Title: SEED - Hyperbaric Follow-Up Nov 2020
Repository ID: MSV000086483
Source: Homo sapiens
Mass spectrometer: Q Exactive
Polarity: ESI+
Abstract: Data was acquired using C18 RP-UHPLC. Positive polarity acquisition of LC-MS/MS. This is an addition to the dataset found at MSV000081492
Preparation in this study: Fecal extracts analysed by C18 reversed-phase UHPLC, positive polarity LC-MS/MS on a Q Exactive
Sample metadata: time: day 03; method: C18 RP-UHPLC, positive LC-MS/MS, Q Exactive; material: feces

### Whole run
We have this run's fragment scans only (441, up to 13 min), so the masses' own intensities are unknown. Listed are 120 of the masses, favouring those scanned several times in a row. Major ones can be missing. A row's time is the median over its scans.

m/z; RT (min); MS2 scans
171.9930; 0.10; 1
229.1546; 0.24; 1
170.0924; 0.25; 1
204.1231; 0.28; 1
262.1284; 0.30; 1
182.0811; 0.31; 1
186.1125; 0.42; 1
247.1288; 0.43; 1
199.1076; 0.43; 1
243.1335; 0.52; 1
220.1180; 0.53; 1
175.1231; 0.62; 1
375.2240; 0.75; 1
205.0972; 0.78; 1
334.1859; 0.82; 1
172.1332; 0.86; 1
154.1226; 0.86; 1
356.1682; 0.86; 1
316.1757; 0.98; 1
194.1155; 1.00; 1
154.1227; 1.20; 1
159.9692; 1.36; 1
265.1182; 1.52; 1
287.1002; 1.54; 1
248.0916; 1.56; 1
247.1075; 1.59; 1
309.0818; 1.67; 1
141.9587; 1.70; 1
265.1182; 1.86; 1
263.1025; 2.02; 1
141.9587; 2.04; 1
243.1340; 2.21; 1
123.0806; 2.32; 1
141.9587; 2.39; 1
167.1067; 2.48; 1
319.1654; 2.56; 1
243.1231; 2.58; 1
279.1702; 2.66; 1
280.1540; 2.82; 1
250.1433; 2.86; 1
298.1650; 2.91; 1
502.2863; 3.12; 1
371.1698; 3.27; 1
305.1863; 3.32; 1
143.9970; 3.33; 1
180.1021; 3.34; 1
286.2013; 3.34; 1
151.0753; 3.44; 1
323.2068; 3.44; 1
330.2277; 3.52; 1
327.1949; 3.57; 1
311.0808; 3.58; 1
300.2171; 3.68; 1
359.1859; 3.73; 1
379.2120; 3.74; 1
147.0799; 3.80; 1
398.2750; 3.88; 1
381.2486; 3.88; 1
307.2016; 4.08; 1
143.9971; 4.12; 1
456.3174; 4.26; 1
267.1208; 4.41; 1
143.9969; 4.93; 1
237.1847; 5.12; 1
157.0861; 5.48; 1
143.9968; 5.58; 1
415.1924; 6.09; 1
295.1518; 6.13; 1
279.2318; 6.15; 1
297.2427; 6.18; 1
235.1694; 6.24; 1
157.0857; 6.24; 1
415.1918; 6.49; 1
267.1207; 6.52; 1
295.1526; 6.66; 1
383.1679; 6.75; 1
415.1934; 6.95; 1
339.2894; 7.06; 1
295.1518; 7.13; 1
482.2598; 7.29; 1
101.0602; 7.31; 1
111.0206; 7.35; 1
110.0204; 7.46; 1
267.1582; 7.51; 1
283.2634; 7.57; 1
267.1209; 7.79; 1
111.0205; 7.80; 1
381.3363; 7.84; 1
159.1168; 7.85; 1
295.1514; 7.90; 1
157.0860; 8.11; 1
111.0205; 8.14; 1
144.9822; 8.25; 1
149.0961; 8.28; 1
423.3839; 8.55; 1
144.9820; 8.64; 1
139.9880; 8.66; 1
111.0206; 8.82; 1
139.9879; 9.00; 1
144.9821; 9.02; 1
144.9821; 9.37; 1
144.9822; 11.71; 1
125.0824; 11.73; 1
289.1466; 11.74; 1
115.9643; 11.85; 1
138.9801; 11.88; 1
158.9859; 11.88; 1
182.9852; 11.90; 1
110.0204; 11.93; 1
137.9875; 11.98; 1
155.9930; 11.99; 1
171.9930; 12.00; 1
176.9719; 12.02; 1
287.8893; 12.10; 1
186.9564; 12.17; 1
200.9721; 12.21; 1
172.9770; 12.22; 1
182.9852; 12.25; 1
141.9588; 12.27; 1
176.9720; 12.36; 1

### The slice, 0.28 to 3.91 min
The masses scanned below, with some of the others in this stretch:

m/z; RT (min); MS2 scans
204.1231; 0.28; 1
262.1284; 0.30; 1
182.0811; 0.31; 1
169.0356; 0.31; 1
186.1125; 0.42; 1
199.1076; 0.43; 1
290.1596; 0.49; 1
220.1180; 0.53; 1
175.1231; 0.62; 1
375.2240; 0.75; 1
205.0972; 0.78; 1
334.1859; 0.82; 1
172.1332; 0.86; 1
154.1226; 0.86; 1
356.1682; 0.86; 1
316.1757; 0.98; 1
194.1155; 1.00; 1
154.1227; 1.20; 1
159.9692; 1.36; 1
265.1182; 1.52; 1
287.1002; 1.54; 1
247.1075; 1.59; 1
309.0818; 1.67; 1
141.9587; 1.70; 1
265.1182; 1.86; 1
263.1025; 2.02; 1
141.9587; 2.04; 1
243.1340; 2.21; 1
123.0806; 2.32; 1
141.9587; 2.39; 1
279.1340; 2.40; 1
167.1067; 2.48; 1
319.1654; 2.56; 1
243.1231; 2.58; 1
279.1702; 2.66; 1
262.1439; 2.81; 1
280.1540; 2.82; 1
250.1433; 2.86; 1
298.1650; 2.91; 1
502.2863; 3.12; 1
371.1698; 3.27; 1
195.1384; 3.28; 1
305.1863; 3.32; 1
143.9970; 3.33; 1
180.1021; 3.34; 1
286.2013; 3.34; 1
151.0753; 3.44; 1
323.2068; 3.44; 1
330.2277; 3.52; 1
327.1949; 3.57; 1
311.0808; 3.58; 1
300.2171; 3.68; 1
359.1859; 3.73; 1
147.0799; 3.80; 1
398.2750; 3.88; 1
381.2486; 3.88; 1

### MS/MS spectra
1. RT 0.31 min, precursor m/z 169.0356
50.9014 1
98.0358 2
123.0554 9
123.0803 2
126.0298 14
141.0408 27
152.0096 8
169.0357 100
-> Likely Uric acid, O=c1[nH]c(=O)c2[nH]c(O)nc2[nH]1 (C5H4N4O3, [M+H]+). Estimated probability 0.84. Likely class: Imidazopyrimidines.
Peak formulas, by exact mass:
m/z 98.0358 C3H4N3O+
m/z 126.0298 C4H4N3O2+
m/z 141.0408 C4H5N4O2+
m/z 169.0357 precursor
Candidates for C5H4N4O3 [M+H]+, with the chance of each:
84% Uric acid, O=c1[nH]c(=O)c2[nH]c(O)nc2[nH]1
4% 2,4-dihydro-1H-pyrazolo[4,3-d]pyrimidine-3,5,7-trione, O=c1[nH]c(=O)c2[nH][nH]c(=O)c2[nH]1
12% other

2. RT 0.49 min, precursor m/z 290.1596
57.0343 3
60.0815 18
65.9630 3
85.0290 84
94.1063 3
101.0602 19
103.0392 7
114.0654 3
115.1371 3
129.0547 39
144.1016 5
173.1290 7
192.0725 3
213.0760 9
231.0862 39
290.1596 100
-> Tentatively the lipid CAR 6:1;O2 (C13H23NO6, [M+H]+). Estimated probability 0.72.
Peak formulas, by exact mass:
m/z 60.0815 C3H10N+
m/z 85.0290 C4H5O2+
m/z 101.0602 C5H9O2+
m/z 103.0392 C4H7O3+
m/z 129.0547 C6H9O3+
m/z 144.1016 C7H14NO2+
m/z 213.0760 C10H13O5+
m/z 231.0862 C10H15O6+
m/z 290.1596 precursor

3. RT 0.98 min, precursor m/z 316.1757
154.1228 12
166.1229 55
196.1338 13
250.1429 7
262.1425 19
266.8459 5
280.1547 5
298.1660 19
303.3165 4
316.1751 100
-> Ion C15H26NO6+, likely [M+H]+ of C15H25NO6; structure open. Estimated probability 0.84.
Peak formulas, by exact mass:
m/z 154.1228 C9H16NO+
m/z 166.1229 C10H16NO+
m/z 196.1338 C11H18NO2+
m/z 280.1547 C15H22NO4+
m/z 298.1660 C15H24NO5+
m/z 316.1751 precursor
Candidates for C15H25NO6 [M+H]+, with the chance of each:
15% O=C(CN1CC2(CCCCC2)CC1=O)C(O)C(O)C(O)CO (in silico)
85% other

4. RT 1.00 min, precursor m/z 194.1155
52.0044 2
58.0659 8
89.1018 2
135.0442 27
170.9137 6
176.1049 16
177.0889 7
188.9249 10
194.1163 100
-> Likely gabapentin, NCC1(CC(=O)O)CCCCC1 (C9H17NO2, [M+Na]+).

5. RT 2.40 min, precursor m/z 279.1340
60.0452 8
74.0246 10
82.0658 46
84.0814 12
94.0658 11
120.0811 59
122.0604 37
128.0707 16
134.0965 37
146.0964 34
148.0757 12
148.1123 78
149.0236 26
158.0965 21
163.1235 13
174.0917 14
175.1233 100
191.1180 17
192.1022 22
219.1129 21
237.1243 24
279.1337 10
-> Ion formula probably C14H19N2O4+. Estimated probability 0.52.
Peak formulas, by exact mass:
m/z 60.0452 C2H6NO+
m/z 74.0246 C2H4NO2+
m/z 82.0658 C5H8N+
m/z 84.0814 C5H10N+
m/z 94.0658 C6H8N+
m/z 120.0811 C8H10N+
m/z 122.0604 C7H8NO+
m/z 128.0707 C6H10NO2+
m/z 134.0965 C9H12N+
m/z 146.0964 C10H12N+
m/z 148.0757 C9H10NO+
m/z 148.1123 C10H14N+
m/z 149.0236 C8H5O3+
m/z 158.0965 C11H12N+
m/z 163.1235 C10H15N2+
m/z 174.0917 C11H12NO+
m/z 175.1233 C11H15N2+
m/z 191.1180 C11H15N2O+
m/z 192.1022 C11H14NO2+
m/z 219.1129 C12H15N2O2+
m/z 237.1243 C12H17N2O3+
m/z 279.1337 precursor

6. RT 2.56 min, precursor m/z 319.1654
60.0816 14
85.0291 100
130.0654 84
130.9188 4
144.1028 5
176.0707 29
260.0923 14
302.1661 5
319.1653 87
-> [M+H]+ of C17H22N2O4; best candidate, uncertain: C[N+](C)(C)CC(CC(=O)[O-])OC(=O)Cc1c[nH]c2ccccc12. Estimated probability 0.62.
Peak formulas, by exact mass:
m/z 60.0816 C3H10N+
m/z 85.0291 C4H5O2+
m/z 130.0654 C9H8N+
m/z 144.1028 C7H14NO2+
m/z 176.0707 C10H10NO2+
m/z 260.0923 C14H14NO4+
m/z 319.1653 precursor
Candidates for C17H22N2O4 [M+H]+, with the chance of each:
62% C[N+](C)(C)CC(CC(=O)[O-])OC(=O)Cc1c[nH]c2ccccc12
38% other

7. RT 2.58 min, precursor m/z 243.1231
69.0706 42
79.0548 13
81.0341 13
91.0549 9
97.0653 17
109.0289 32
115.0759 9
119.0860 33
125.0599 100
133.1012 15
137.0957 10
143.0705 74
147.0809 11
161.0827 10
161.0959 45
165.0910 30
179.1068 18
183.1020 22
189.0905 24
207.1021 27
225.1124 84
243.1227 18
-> The ion is C12H19O5+. Estimated probability 1.00.
Peak formulas, by exact mass:
m/z 69.0706 C5H9+
m/z 79.0548 C6H7+
m/z 81.0341 C5H5O+
m/z 91.0549 C7H7+
m/z 97.0653 C6H9O+
m/z 109.0289 C6H5O2+
m/z 115.0759 C6H11O2+
m/z 119.0860 C9H11+
m/z 125.0599 C7H9O2+
m/z 133.1012 C10H13+
m/z 137.0957 C9H13O+
m/z 143.0705 C7H11O3+
m/z 147.0809 C10H11O+
m/z 161.0959 C11H13O+
m/z 165.0910 C10H13O2+
m/z 179.1068 C11H15O2+
m/z 183.1020 C10H15O3+
m/z 189.0905 C12H13O2+
m/z 207.1021 C12H15O3+
m/z 225.1124 C12H17O4+
m/z 243.1227 precursor

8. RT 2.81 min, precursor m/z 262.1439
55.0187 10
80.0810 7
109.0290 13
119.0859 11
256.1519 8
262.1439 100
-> The ion is C15H20NO3+. Estimated probability 0.97.
Peak formulas, by exact mass:
m/z 55.0187 C3H3O+
m/z 109.0290 C6H5O2+
m/z 119.0859 C9H11+
m/z 262.1439 precursor

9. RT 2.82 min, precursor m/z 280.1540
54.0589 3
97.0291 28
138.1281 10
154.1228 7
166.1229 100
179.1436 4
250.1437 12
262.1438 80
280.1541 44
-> The ion is C15H22NO4+. Estimated probability 0.99.
Peak formulas, by exact mass:
m/z 97.0291 C5H5O2+
m/z 138.1281 C9H16N+
m/z 154.1228 C9H16NO+
m/z 166.1229 C10H16NO+
m/z 179.1436 C12H19O+
m/z 250.1437 C14H20NO3+
m/z 262.1438 C15H20NO3+
m/z 280.1541 precursor

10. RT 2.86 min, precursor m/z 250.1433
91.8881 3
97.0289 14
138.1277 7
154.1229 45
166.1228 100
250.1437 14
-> The ion is C14H20NO3+. Estimated probability 0.99.
Peak formulas, by exact mass:
m/z 97.0289 C5H5O2+
m/z 138.1277 C9H16N+
m/z 154.1229 C9H16NO+
m/z 166.1228 C10H16NO+
m/z 250.1437 precursor

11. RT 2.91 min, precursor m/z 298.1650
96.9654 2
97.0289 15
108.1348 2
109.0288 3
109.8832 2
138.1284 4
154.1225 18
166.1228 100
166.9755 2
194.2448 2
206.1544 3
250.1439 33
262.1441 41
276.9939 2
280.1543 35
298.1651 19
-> The ion is C15H24NO5+. Estimated probability 0.95.
Peak formulas, by exact mass:
m/z 97.0289 C5H5O2+
m/z 154.1225 C9H16NO+
m/z 166.1228 C10H16NO+
m/z 250.1439 C14H20NO3+
m/z 262.1441 C15H20NO3+
m/z 280.1543 C15H22NO4+
m/z 298.1651 precursor

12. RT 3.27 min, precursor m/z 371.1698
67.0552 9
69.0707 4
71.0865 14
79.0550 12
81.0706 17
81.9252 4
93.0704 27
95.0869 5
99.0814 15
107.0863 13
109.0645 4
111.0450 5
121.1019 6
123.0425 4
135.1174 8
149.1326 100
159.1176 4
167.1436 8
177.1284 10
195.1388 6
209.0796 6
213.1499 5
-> Ion formula probably C18H27O8+. Another ion of the same compound would help confirm this. Estimated probability 0.71.
Peak formulas, by exact mass:
m/z 67.0552 C5H7+
m/z 69.0707 C5H9+
m/z 71.0865 C5H11+
m/z 79.0550 C6H7+
m/z 81.0706 C6H9+
m/z 93.0704 C7H9+
m/z 99.0814 C6H11O+
m/z 107.0863 C8H11+
m/z 111.0450 C6H7O2+
m/z 121.1019 C9H13+
m/z 135.1174 C10H15+
m/z 149.1326 C11H17+
m/z 159.1176 C12H15+
m/z 167.1436 C11H19O+
m/z 177.1284 C12H17O+
m/z 195.1388 C12H19O2+
m/z 213.1499 C12H21O3+

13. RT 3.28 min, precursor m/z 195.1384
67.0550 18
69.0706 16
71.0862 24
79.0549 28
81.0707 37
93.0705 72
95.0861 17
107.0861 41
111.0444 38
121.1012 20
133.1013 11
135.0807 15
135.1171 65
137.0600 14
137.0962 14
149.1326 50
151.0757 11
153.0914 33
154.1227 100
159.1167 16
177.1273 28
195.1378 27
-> The ion is C12H19O2+. Estimated probability 1.00.
Peak formulas, by exact mass:
m/z 67.0550 C5H7+
m/z 69.0706 C5H9+
m/z 71.0862 C5H11+
m/z 79.0549 C6H7+
m/z 81.0707 C6H9+
m/z 93.0705 C7H9+
m/z 95.0861 C7H11+
m/z 107.0861 C8H11+
m/z 111.0444 C6H7O2+
m/z 121.1012 C9H13+
m/z 133.1013 C10H13+
m/z 135.0807 C9H11O+
m/z 135.1171 C10H15+
m/z 137.0600 C8H9O2+
m/z 137.0962 C9H13O+
m/z 149.1326 C11H17+
m/z 151.0757 C9H11O2+
m/z 153.0914 C9H13O2+
m/z 159.1167 C12H15+
m/z 177.1273 C12H17O+
m/z 195.1378 precursor

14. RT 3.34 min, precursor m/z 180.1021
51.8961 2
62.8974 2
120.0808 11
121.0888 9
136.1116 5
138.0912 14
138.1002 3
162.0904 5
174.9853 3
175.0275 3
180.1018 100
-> The ion is C10H14NO2+. Estimated probability 0.96.
Peak formulas, by exact mass:
m/z 120.0808 C8H10N+
m/z 121.0888 C8H11N+•
m/z 136.1116 C9H14N+
m/z 138.0912 C8H12NO+
m/z 180.1018 precursor

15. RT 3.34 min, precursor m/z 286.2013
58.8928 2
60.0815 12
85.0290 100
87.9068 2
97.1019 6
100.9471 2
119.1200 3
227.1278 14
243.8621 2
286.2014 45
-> CAR 8:1, C15H27NO4, [M+H]+; acylcarnitine by its class-specific fragments.
Peak formulas, by exact mass:
m/z 60.0815 C3H10N+
m/z 85.0290 C4H5O2+
m/z 97.1019 C7H13+
m/z 227.1278 C12H19O4+
m/z 286.2014 precursor

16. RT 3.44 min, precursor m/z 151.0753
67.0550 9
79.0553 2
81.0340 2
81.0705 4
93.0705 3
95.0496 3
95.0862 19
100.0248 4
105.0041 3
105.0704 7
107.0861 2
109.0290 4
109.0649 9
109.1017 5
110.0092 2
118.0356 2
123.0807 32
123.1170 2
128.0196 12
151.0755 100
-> The ion is C9H11O2+. Estimated probability 1.00.
Peak formulas, by exact mass:
m/z 67.0550 C5H7+
m/z 79.0553 C6H7+
m/z 81.0340 C5H5O+
m/z 81.0705 C6H9+
m/z 93.0705 C7H9+
m/z 95.0496 C6H7O+
m/z 95.0862 C7H11+
m/z 105.0704 C8H9+
m/z 107.0861 C8H11+
m/z 109.0290 C6H5O2+
m/z 109.0649 C7H9O+
m/z 123.0807 C8H11O+
m/z 151.0755 precursor
Candidates for C9H12O3 [M+H-H2O]+, with the chance of each:
12% 4-(cyclopenten-1-yl)-4-oxobutanoic acid, O=C(O)CCC(=O)C1=CCCC1
8% 3-(4-oxocyclohex-2-en-1-yl)propanoic acid, O=C(O)CCC1C=CC(=O)CC1
80% other

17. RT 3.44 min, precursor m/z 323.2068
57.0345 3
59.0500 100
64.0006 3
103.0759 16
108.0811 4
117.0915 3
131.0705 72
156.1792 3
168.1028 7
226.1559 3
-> Ion C15H31O7+, likely [M+H]+ of C15H30O7; structure open. Estimated probability 0.98.
Peak formulas, by exact mass:
m/z 59.0500 C3H7O+
m/z 103.0759 C5H11O2+
m/z 131.0705 C6H11O3+
Candidates for C15H30O7 [M+H]+, with the chance of each:
16% CC(O)COC(C)COC(C)COC(C)COC(C)C(=O)O (in silico)
3% CC(O)COC(C)COC(C)COC(C)COCCC(=O)O
81% other

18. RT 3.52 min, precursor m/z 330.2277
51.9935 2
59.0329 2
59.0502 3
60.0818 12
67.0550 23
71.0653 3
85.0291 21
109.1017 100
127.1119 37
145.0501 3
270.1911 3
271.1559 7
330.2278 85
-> Ion C17H32NO5+, likely [M+H]+ of C17H31NO5; structure open. Estimated probability 0.90.
Peak formulas, by exact mass:
m/z 60.0818 C3H10N+
m/z 67.0550 C5H7+
m/z 85.0291 C4H5O2+
m/z 109.1017 C8H13+
m/z 127.1119 C8H15O+
m/z 330.2278 precursor

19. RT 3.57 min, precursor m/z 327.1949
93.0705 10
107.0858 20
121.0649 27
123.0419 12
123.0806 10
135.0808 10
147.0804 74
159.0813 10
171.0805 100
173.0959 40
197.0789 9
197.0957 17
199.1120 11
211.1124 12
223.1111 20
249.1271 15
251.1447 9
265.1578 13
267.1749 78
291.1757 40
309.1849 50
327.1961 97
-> [M+H-H2O]+ of C21H28O4; best candidate, uncertain: Deprodone, CC(=O)C1(O)CCC2C3CCC4=CC(=O)C=CC4(C)C3C(O)CC21C. Estimated probability 0.69.
Peak formulas, by exact mass:
m/z 93.0705 C7H9+
m/z 107.0858 C8H11+
m/z 121.0649 C8H9O+
m/z 123.0806 C8H11O+
m/z 135.0808 C9H11O+
m/z 147.0804 C10H11O+
m/z 159.0813 C11H11O+
m/z 171.0805 C12H11O+
m/z 173.0959 C12H13O+
m/z 197.0957 C14H13O+
m/z 199.1120 C14H15O+
m/z 211.1124 C15H15O+
m/z 249.1271 C18H17O+
m/z 267.1749 C19H23O+
m/z 291.1757 C21H23O+
m/z 309.1849 C21H25O2+
m/z 327.1961 precursor
Candidates, with the chance of each:
69% Deprodone, CC(=O)C1(O)CCC2C3CCC4=CC(=O)C=CC4(C)C3C(O)CC21C as [M+H-H2O]+
4% 20beta-Dihydroprednisolone, CC12C=CC(=O)C=C1CCC1C2C(O)CC2(C)C1CCC2(O)C(O)CO as [M+H-2H2O]+
3% CC12C=CC(=O)C=C1CCC1C2C(O)CC2(C)C(C(=O)CO)CCC12 as [M+H-H2O]+
24% other

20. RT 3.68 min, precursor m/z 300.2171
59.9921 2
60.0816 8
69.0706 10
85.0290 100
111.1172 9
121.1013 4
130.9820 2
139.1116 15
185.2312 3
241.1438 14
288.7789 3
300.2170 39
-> Lipid: CAR 9:1 (C16H29NO4, [M+H]+). Double-bond position and branching are not determined.
Peak formulas, by exact mass:
m/z 60.0816 C3H10N+
m/z 69.0706 C5H9+
m/z 85.0290 C4H5O2+
m/z 111.1172 C8H15+
m/z 139.1116 C9H15O+
m/z 241.1438 C13H21O4+
m/z 300.2170 precursor

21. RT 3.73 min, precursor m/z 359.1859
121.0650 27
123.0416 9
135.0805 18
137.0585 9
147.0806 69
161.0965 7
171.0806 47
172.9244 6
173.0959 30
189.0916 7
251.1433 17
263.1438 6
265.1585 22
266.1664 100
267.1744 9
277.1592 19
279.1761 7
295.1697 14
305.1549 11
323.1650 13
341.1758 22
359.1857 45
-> The ion is C21H27O5+. Estimated probability 0.95.
Peak formulas, by exact mass:
m/z 121.0650 C8H9O+
m/z 135.0805 C9H11O+
m/z 147.0806 C10H11O+
m/z 161.0965 C11H13O+
m/z 171.0806 C12H11O+
m/z 173.0959 C12H13O+
m/z 189.0916 C12H13O2+
m/z 251.1433 C18H19O+
m/z 263.1438 C19H19O+
m/z 265.1585 C19H21O+
m/z 266.1664 C19H22O+•
m/z 267.1744 C19H23O+
m/z 277.1592 C20H21O+
m/z 295.1697 C20H23O2+
m/z 305.1549 C21H21O2+
m/z 323.1650 C21H23O3+
m/z 341.1758 C21H25O4+
m/z 359.1857 precursor
Candidates, with the chance of each:
20% CC12C=CC(=O)C=C1CCC1C2C(O)CC2(C)C1CCC2(O)C(=O)C(O)O as [M+H-H2O]+
19% CC12C=CC(=O)C=C1CCC1C2C(O)CC2(C)C1CCC2(O)C(=O)C=O as [M+H]+
5% CC12C=CC(=O)C=C1CCC1C2C(O)CC2(C)C1CC1OC12C(=O)CO as [M+H]+
5% CC12C=CC(=O)C=C1CCC1C2C(O)CC2(C)C1CC1OC(O)C(=O)C12 as [M+H]+
4% CC12C=CC(=O)C=C1CCC1C2C(O)CC2(C)C(C(=O)C(O)O)=CCC12 as [M+H]+
47% other

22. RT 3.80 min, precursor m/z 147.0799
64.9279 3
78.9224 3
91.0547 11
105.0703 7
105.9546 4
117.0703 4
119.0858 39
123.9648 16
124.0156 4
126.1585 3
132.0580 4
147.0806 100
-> The ion is C10H11O+. Estimated probability 1.00.
Peak formulas, by exact mass:
m/z 91.0547 C7H7+
m/z 105.0703 C8H9+
m/z 117.0703 C9H9+
m/z 119.0858 C9H11+
m/z 147.0806 precursor

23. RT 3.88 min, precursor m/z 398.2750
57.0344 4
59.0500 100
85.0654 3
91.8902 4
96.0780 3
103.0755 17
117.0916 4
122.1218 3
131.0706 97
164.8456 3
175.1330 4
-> Ion C18H40NO8+, likely [M+NH4]+ of C18H36O8; structure open. Estimated probability 0.99.
Peak formulas, by exact mass:
m/z 57.0344 C3H5O+
m/z 59.0500 C3H7O+
m/z 103.0755 C5H11O2+
m/z 131.0706 C6H11O3+
Candidates for C18H36O8 [M+NH4]+, with the chance of each:
20% CC(O)COC(C)COC(C)COC(C)COC(C)COC(C)C(=O)O (in silico)
3% CC(O)COC(C)COC(C)COC(C)C(=O)OC(C)COC(C)CO
77% other

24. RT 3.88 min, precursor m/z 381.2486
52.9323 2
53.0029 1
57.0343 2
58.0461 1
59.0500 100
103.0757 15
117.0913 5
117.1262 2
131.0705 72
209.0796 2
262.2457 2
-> Appears at about the same time as scan 23, and the two masses fit one molecule, C18H36O8, as [M+NH4]+ there and [M+H]+ here. The ion is then C18H37O8+.
Peak formulas, by exact mass:
m/z 59.0500 C3H7O+
m/z 103.0757 C5H11O2+
m/z 117.0913 C6H13O2+
m/z 131.0705 C6H11O3+
Candidates for C18H36O8 [M+H]+, with the chance of each:
18% CC(O)COC(C)COC(C)COC(C)COC(C)COC(C)C(=O)O (in silico)
5% CC(O)COC(C)COC(C)COC(C)C(=O)OC(C)COC(C)CO
3% CC(O)COC(C)COC(C)COC(C)COC(C)COCCC(=O)O
74% other

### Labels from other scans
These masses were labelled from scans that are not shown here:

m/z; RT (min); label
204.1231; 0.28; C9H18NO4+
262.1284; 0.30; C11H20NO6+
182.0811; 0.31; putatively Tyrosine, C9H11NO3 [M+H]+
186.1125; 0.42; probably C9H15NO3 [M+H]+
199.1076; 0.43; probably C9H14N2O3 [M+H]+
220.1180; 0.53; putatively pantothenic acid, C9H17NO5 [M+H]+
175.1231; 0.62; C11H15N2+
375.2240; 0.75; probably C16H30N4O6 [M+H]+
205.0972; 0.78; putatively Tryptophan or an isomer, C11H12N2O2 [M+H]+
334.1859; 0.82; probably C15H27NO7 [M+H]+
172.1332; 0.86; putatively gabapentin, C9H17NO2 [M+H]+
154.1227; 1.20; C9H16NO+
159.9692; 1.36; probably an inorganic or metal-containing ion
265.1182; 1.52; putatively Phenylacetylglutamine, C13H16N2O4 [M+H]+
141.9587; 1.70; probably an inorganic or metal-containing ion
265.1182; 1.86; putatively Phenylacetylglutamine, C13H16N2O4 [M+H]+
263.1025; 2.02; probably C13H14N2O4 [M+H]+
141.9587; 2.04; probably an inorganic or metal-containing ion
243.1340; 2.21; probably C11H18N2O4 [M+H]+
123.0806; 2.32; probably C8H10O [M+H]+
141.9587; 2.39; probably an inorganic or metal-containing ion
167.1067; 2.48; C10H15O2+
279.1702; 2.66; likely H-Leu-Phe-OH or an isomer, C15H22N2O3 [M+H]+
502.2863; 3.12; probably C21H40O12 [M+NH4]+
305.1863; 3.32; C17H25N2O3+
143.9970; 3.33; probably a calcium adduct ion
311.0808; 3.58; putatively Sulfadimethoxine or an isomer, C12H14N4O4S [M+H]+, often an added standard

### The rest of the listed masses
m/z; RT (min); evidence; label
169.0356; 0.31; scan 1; likely Uric acid, C5H4N4O3 [M+H]+
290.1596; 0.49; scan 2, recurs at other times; tentatively CAR 6:1;O2, C13H23NO6 [M+H]+ (perhaps background, or a peak's tail)
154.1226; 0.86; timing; probably [M+H-H2O]+ of the molecule that gives 172.1332 (putatively gabapentin)
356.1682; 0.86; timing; probably [M+Na]+ of the molecule that gives 334.1859 (C15H27NO7)
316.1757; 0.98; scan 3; probably C15H25NO6 [M+H]+
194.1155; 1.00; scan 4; likely gabapentin, C9H17NO2 [M+Na]+
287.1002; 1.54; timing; probably [M+Na]+ of the molecule that gives 265.1182 (putatively Phenylacetylglutamine)
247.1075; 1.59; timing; probably [M+H-H2O]+ of the molecule that gives 265.1182 (putatively Phenylacetylglutamine)
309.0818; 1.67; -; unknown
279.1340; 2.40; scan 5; tentatively C14H19N2O4+
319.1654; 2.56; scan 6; tentatively C[N+](C)(C)CC(CC(=O)[O-])OC(=O)Cc1c[nH]c2ccccc12, C17H22N2O4 [M+H]+
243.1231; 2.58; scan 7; C12H19O5+
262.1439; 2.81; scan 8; C15H20NO3+
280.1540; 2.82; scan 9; C15H22NO4+
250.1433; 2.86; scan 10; C14H20NO3+
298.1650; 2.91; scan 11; C15H24NO5+
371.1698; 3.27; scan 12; tentatively C18H27O8+
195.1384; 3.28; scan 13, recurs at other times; C12H19O2+ (perhaps background, or a peak's tail)
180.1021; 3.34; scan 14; C10H14NO2+
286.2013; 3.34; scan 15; CAR 8:1, C15H27NO4 [M+H]+
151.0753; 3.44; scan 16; C9H11O2+
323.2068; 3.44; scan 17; probably C15H30O7 [M+H]+
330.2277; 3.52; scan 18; probably C17H31NO5 [M+H]+
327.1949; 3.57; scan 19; tentatively Deprodone, C21H28O4 [M+H-H2O]+
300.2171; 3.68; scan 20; CAR 9:1, C16H29NO4 [M+H]+
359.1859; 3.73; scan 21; C21H27O5+
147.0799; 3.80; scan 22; C10H11O+
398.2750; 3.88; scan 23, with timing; probably [M+NH4]+ of the molecule that gives 381.2486 (C18H36O8)
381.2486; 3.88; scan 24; probably C18H36O8 [M+H]+

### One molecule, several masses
- At 0.82 min, 2 masses probably come from one molecule, C15H27NO7: 334.1859 [M+H]+ and 356.1682 [M+Na]+.
- At 0.86 min, 2 masses probably come from one molecule, putatively gabapentin (C9H17NO2): 172.1332 [M+H]+ and 154.1226 [M+H-H2O]+.
- At 1.52 min, 3 masses probably come from one molecule, putatively Phenylacetylglutamine (C13H16N2O4): 265.1182 [M+H]+, 287.1002 [M+Na]+ and 247.1075 [M+H-H2O]+.
- At 3.88 min, 2 masses probably come from one molecule, C18H36O8: 381.2486 [M+H]+ and 398.2750 [M+NH4]+.